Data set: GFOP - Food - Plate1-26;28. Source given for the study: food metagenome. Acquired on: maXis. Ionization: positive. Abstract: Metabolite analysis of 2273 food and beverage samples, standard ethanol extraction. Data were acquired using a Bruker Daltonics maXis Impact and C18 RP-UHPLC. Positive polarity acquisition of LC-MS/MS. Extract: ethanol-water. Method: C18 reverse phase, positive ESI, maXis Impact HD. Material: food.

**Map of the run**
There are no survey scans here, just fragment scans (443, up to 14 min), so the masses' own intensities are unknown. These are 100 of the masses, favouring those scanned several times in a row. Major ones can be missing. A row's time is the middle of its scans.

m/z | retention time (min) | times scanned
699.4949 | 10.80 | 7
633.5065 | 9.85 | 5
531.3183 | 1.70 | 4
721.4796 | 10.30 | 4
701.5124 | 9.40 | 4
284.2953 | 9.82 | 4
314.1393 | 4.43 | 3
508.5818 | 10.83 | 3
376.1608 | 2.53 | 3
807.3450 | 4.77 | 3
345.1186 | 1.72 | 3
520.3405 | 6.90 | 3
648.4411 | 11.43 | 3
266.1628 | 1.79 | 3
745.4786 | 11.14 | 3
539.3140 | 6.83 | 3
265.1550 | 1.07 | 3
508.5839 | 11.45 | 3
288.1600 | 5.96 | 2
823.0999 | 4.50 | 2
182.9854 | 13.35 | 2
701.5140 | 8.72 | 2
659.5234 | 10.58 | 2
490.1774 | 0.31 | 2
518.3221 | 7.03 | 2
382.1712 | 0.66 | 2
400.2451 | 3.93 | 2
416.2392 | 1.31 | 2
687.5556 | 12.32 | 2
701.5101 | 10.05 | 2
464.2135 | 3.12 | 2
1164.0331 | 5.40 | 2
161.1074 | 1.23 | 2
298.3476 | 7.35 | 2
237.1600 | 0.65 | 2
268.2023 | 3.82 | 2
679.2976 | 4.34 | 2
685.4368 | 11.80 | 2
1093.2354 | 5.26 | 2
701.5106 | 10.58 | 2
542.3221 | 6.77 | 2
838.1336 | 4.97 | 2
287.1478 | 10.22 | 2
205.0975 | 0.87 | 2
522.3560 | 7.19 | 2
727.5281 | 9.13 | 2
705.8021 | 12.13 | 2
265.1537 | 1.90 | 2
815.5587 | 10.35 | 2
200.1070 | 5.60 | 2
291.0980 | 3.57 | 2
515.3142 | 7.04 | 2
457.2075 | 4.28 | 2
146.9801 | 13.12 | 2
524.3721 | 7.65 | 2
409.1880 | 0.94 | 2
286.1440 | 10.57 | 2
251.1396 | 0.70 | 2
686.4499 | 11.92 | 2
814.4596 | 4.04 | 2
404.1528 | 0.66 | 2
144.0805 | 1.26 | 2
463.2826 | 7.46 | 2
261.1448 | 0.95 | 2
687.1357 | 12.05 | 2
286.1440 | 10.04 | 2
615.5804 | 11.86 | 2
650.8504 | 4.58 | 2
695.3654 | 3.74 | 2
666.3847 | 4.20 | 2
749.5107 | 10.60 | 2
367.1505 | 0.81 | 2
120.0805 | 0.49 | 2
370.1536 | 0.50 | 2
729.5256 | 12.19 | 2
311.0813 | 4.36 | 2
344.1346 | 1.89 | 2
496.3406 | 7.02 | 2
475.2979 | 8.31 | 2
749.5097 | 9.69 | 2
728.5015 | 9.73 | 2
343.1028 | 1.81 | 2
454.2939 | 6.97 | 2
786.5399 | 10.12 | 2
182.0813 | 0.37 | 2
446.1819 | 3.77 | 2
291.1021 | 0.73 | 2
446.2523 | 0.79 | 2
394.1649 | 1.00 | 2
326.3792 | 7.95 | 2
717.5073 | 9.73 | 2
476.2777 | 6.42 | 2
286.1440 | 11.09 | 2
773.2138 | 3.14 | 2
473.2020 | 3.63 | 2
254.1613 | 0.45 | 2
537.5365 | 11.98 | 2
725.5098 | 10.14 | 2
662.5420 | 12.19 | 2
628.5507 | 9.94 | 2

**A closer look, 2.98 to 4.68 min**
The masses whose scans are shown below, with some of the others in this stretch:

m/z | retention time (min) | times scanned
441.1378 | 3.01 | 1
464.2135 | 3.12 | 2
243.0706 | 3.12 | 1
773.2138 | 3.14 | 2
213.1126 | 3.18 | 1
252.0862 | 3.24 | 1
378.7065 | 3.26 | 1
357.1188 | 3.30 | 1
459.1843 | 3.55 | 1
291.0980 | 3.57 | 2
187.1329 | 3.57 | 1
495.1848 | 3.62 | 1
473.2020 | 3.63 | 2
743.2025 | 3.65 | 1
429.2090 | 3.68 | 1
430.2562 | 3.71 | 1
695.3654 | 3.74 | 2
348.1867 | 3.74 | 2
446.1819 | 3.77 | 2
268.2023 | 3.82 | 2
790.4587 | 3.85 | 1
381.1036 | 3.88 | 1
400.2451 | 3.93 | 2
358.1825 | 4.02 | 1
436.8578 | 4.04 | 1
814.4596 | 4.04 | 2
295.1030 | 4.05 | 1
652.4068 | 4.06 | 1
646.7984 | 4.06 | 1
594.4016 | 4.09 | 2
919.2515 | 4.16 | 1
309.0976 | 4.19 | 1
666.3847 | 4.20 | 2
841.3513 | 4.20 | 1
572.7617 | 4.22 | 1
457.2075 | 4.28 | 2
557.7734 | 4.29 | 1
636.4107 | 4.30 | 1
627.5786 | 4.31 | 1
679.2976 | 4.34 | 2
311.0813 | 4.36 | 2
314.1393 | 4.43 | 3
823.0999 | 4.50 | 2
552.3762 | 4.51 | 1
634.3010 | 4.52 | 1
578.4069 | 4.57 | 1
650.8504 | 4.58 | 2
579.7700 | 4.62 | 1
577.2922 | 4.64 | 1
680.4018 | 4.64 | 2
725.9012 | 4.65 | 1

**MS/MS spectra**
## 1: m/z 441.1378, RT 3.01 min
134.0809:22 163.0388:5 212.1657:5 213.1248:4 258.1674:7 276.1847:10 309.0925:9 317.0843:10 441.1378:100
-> C18H26NaO11+; most likely C18H26O11 as [M+Na]+. No structure assigned.

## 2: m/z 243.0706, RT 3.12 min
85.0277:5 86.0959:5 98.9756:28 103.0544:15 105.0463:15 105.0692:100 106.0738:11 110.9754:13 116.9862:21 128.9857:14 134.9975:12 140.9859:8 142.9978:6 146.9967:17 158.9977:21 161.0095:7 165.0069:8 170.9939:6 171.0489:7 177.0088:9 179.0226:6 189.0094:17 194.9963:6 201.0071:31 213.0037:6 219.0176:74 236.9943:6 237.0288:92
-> Fragments with one fitting formula: 103.0544 C8H7+.

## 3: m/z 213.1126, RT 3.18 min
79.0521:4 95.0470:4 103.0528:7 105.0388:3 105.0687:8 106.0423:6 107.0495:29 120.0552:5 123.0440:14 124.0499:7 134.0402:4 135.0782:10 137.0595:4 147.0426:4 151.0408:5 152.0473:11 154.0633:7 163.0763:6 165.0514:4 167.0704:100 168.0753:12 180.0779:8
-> Tentative formulas, best first: C11H17O4+, score 0.65. The first would be C11H16O4 as [M+H]+. If C11H17O4+: peaks explained: 167.0704 C9H11O3+, 123.0440 C7H7O2+, 107.0495 C7H7O+, 105.0687 C8H9+. Losses from the precursor: C2H6O to 167.0704.

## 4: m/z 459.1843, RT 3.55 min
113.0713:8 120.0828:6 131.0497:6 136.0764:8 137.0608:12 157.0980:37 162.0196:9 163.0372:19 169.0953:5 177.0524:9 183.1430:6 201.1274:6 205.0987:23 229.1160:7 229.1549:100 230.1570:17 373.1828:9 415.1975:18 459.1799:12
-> C19H32NaO11+; most likely C19H32O11 as [M+Na]+. No structure assigned. This scan alone may not settle the call.
Peaks: 131.0497 C9H7O+; 163.0372 C7H8NaO3+; 177.0524 C8H10NaO3+; 201.1274 C14H17O+; 229.1549 C14H22NaO+; 373.1828 C16H30NaO8+ loss of C3H2O3; 459.1799 C19H32NaO11+ (precursor)

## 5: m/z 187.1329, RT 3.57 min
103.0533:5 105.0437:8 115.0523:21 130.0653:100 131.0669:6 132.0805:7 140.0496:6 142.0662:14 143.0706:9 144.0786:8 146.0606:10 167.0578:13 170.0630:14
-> Fragments with one fitting formula: 143.0706 C7H11O3+.

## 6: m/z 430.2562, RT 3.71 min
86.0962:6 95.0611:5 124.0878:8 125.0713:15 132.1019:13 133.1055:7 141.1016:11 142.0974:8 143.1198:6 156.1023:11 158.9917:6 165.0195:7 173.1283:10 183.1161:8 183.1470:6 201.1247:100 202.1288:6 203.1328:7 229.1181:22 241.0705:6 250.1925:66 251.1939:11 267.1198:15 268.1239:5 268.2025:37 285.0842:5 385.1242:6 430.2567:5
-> C20H36N3O7+; most likely C20H35N3O7 as [M+H]+. No structure assigned. This scan alone may not settle the call.
Peaks: 86.0962 C5H12N+; 95.0611 C5H7N2+; 125.0713 C6H9N2O+; 132.1019 C6H14NO2+; 141.1016 C7H13N2O+; 142.0974 C6H12N3O+; 156.1023 C8H14NO2+; 158.9917 C5H3O6+; 173.1283 C8H17N2O2+; 183.1161 C14H15+; 201.1247 C12H15N3+•; 229.1181 C10H17N2O4+; 241.0705 C11H13O6+; 250.1925 C16H26O2+•; 267.1198 C12H17N3O4+•; 268.2025 C14H26N3O2+; 430.2567 C20H36N3O7+ (precursor)
Structure candidates for C20H35N3O7 [M+H]+, most likely first: CCCCCCCC(=O)NC(COC1OC(CO)C(O)C(O)C1O)Cc1cnc[nH]1 (in silico): 0.18; something else: 0.82

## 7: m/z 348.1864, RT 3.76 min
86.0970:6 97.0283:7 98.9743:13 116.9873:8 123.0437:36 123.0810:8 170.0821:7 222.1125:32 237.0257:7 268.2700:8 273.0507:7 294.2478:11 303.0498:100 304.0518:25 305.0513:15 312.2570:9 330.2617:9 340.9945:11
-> Fragments with one fitting formula: 123.0810 C8H11O+, 97.0283 C5H5O2+, 86.0970 C5H12N+.

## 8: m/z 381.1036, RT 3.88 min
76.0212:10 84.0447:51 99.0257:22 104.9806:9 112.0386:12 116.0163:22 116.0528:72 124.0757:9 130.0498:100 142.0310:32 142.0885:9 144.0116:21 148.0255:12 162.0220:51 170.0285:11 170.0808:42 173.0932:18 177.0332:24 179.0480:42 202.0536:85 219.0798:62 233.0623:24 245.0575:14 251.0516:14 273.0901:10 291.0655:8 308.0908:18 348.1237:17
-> Fragments with one fitting formula: 130.0498 C5H8NO3+, 124.0757 C7H10NO+, 112.0386 C5H6NO2+, 84.0447 C4H6NO+.

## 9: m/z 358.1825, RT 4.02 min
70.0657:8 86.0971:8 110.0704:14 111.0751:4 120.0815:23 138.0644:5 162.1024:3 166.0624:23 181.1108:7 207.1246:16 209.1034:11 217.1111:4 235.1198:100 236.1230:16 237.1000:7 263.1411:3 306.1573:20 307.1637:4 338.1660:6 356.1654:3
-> Tentative formulas, best first: C21H25FNO3+, score 0.10. Fragments with one fitting formula: 110.0704 C5H8N3+, 86.0971 C5H12N+, 70.0657 C4H8N+.

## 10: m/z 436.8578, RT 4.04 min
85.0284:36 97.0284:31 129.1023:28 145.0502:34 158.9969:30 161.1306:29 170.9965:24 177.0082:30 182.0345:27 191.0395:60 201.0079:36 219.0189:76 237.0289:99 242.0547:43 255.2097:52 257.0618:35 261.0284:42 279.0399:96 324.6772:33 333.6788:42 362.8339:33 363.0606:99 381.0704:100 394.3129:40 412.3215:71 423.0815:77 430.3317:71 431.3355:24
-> Fragments with one fitting formula: 129.1023 C6H13N2O+, 97.0284 C5H5O2+, 85.0284 C4H5O2+.

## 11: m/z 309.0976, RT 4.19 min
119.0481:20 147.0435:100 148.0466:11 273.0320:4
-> [M+H-H2O]+ of C15H18O8; a weak lead is O=C(C=Cc1ccc(O)cc1)OC1C(O)OC(CO)C(O)C1O or something close to it. Class: Cinnamic acids and derivatives.
Peaks: 119.0481 C8H7O+; 147.0435 C9H7O2+

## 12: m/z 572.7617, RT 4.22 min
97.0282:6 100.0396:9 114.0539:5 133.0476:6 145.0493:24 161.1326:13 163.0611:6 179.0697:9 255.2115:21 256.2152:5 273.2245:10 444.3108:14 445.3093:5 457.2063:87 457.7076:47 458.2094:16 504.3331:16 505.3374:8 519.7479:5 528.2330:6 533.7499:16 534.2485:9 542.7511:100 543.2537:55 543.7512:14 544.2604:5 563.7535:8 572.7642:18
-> Losses from the precursor: CH2O to 542.7511. Fragments with one fitting formula: 161.1326 C12H17+, 100.0396 C4H6NO2+.

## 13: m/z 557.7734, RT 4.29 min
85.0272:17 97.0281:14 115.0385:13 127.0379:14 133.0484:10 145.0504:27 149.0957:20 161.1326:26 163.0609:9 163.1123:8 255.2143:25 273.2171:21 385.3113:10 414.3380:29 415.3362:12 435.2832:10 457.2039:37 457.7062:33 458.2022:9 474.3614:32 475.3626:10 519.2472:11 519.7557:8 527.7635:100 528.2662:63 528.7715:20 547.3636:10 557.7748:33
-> Fragments with one fitting formula: 163.1123 C11H15O+, 161.1326 C12H17+, 115.0385 C5H7O3+.

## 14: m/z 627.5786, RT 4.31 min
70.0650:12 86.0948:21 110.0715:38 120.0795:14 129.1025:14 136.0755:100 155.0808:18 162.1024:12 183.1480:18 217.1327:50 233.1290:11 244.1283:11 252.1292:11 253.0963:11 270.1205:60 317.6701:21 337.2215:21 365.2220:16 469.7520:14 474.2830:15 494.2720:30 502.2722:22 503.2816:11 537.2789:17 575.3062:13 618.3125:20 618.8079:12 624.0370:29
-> Fragments with one fitting formula: 136.0755 C8H10NO+, 129.1025 C6H13N2O+, 70.0650 C4H8N+.

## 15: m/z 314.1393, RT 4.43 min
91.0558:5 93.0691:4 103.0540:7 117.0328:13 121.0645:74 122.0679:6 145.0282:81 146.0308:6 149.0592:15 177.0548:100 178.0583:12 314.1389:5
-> feruloyltyramine, C18H19NO4, [M+H]+, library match (level 2). SMILES COc1cc(C=CC(=O)NCCc2ccc(O)cc2)ccc1O.
Peaks: 93.0691 C7H9+; 103.0540 C8H7+; 117.0328 C8H5O+; 121.0645 C8H9O+; 145.0282 C9H5O2+; 149.0592 C9H9O2+; 177.0548 C10H9O3+ feruloyl acylium; 314.1389 C18H20NO4+ (precursor)

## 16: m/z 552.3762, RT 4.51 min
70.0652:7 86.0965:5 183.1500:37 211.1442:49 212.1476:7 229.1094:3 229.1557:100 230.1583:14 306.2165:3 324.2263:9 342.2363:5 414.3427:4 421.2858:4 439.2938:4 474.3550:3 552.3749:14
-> C28H50N5O6+; most likely C28H49N5O6 as [M+H]+. No structure assigned.

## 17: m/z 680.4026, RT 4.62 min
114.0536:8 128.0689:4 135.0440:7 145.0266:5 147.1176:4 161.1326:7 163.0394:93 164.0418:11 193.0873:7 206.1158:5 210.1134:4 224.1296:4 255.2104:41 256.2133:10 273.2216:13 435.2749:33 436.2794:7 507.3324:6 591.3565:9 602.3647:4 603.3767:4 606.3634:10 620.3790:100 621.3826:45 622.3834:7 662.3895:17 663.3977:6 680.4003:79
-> Losses from the precursor: H2O to 662.3895, C2H4O2 to 620.3790. Fragments with one fitting formula: 161.1326 C12H17+.

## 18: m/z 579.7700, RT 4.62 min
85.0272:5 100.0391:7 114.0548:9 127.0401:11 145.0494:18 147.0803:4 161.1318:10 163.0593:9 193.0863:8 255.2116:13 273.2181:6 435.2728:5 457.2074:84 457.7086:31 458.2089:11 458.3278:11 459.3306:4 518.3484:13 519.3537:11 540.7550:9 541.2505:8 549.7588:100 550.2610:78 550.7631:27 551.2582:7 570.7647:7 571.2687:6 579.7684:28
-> Losses from the precursor: CH2O to 549.7588. Fragments with one fitting formula: 161.1318 C12H17+, 114.0548 C5H8NO2+, 100.0391 C4H6NO2+.

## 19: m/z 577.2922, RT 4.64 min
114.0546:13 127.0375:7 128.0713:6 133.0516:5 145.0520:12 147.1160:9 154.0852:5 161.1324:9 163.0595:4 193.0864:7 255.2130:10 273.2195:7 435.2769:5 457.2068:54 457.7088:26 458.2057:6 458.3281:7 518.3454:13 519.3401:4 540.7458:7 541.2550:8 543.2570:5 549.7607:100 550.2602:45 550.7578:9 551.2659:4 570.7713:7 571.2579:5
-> Fragments with one fitting formula: 161.1324 C12H17+, 147.1160 C11H15+, 128.0713 C6H10NO2+, 114.0546 C5H8NO2+.

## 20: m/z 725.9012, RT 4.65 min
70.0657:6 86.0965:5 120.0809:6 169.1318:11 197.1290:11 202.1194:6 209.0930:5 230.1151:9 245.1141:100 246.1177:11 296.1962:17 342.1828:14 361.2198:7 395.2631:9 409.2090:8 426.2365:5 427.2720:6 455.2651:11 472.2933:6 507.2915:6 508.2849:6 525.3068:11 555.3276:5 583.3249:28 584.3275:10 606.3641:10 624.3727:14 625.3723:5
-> Fragments with one fitting formula: 120.0809 C8H10N+, 86.0965 C5H12N+, 70.0657 C4H8N+.

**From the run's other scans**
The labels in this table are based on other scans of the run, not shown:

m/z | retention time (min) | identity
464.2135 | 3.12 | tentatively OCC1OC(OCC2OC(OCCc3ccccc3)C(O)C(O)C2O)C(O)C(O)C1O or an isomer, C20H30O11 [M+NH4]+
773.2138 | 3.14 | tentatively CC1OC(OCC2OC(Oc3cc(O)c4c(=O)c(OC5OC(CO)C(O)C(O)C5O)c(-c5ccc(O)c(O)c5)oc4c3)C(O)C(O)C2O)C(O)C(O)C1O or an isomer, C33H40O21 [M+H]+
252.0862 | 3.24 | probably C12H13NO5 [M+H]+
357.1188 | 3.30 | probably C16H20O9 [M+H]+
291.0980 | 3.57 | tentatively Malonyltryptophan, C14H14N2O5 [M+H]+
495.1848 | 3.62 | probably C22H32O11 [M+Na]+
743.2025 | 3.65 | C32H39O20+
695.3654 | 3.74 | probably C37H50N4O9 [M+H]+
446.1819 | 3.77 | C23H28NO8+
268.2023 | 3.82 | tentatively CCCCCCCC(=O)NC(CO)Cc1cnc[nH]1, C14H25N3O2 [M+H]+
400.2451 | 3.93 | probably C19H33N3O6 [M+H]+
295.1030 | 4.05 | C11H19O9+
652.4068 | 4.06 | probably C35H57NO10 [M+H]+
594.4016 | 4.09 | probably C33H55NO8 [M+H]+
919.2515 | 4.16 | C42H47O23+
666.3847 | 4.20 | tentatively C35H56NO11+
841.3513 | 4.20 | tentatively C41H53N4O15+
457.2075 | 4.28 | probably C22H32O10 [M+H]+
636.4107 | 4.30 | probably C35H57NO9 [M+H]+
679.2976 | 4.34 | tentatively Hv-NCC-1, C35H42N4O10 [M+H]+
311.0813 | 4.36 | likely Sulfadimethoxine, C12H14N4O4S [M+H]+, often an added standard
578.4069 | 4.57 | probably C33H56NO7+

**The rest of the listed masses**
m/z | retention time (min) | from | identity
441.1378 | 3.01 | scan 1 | probably C18H26O11 [M+Na]+
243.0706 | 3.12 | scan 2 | unlabelled
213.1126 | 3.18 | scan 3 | unlabelled
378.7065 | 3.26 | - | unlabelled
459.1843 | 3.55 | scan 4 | probably C19H32O11 [M+Na]+
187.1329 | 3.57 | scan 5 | unlabelled
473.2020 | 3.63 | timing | probably [M+H]+ of the molecule that gives 495.1848 (C22H32O11)
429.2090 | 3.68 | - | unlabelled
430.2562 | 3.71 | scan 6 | probably C20H35N3O7 [M+H]+
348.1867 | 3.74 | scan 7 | unlabelled
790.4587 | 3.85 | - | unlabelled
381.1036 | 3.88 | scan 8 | unlabelled
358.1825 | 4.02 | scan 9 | unlabelled
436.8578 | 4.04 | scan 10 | unlabelled
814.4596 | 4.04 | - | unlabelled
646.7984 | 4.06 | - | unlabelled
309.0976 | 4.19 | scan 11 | tentatively O=C(C=Cc1ccc(O)cc1)OC1C(O)OC(CO)C(O)C1O or an isomer, C15H18O8 [M+H-H2O]+
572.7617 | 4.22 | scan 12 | unlabelled
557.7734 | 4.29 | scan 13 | unlabelled
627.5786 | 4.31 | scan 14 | unlabelled
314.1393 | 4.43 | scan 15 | putatively feruloyltyramine, C18H19NO4 [M+H]+
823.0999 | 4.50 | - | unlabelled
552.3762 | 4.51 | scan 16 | probably C28H49N5O6 [M+H]+
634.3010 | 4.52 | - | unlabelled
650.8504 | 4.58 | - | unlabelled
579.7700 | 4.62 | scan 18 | unlabelled
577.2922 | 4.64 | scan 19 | unlabelled
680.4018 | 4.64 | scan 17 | unlabelled
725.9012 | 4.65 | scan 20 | unlabelled

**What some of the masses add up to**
- At 3.62 min, 2 masses probably come from one molecule, C22H32O11: 495.1848 [M+Na]+ and 473.2020 [M+H]+.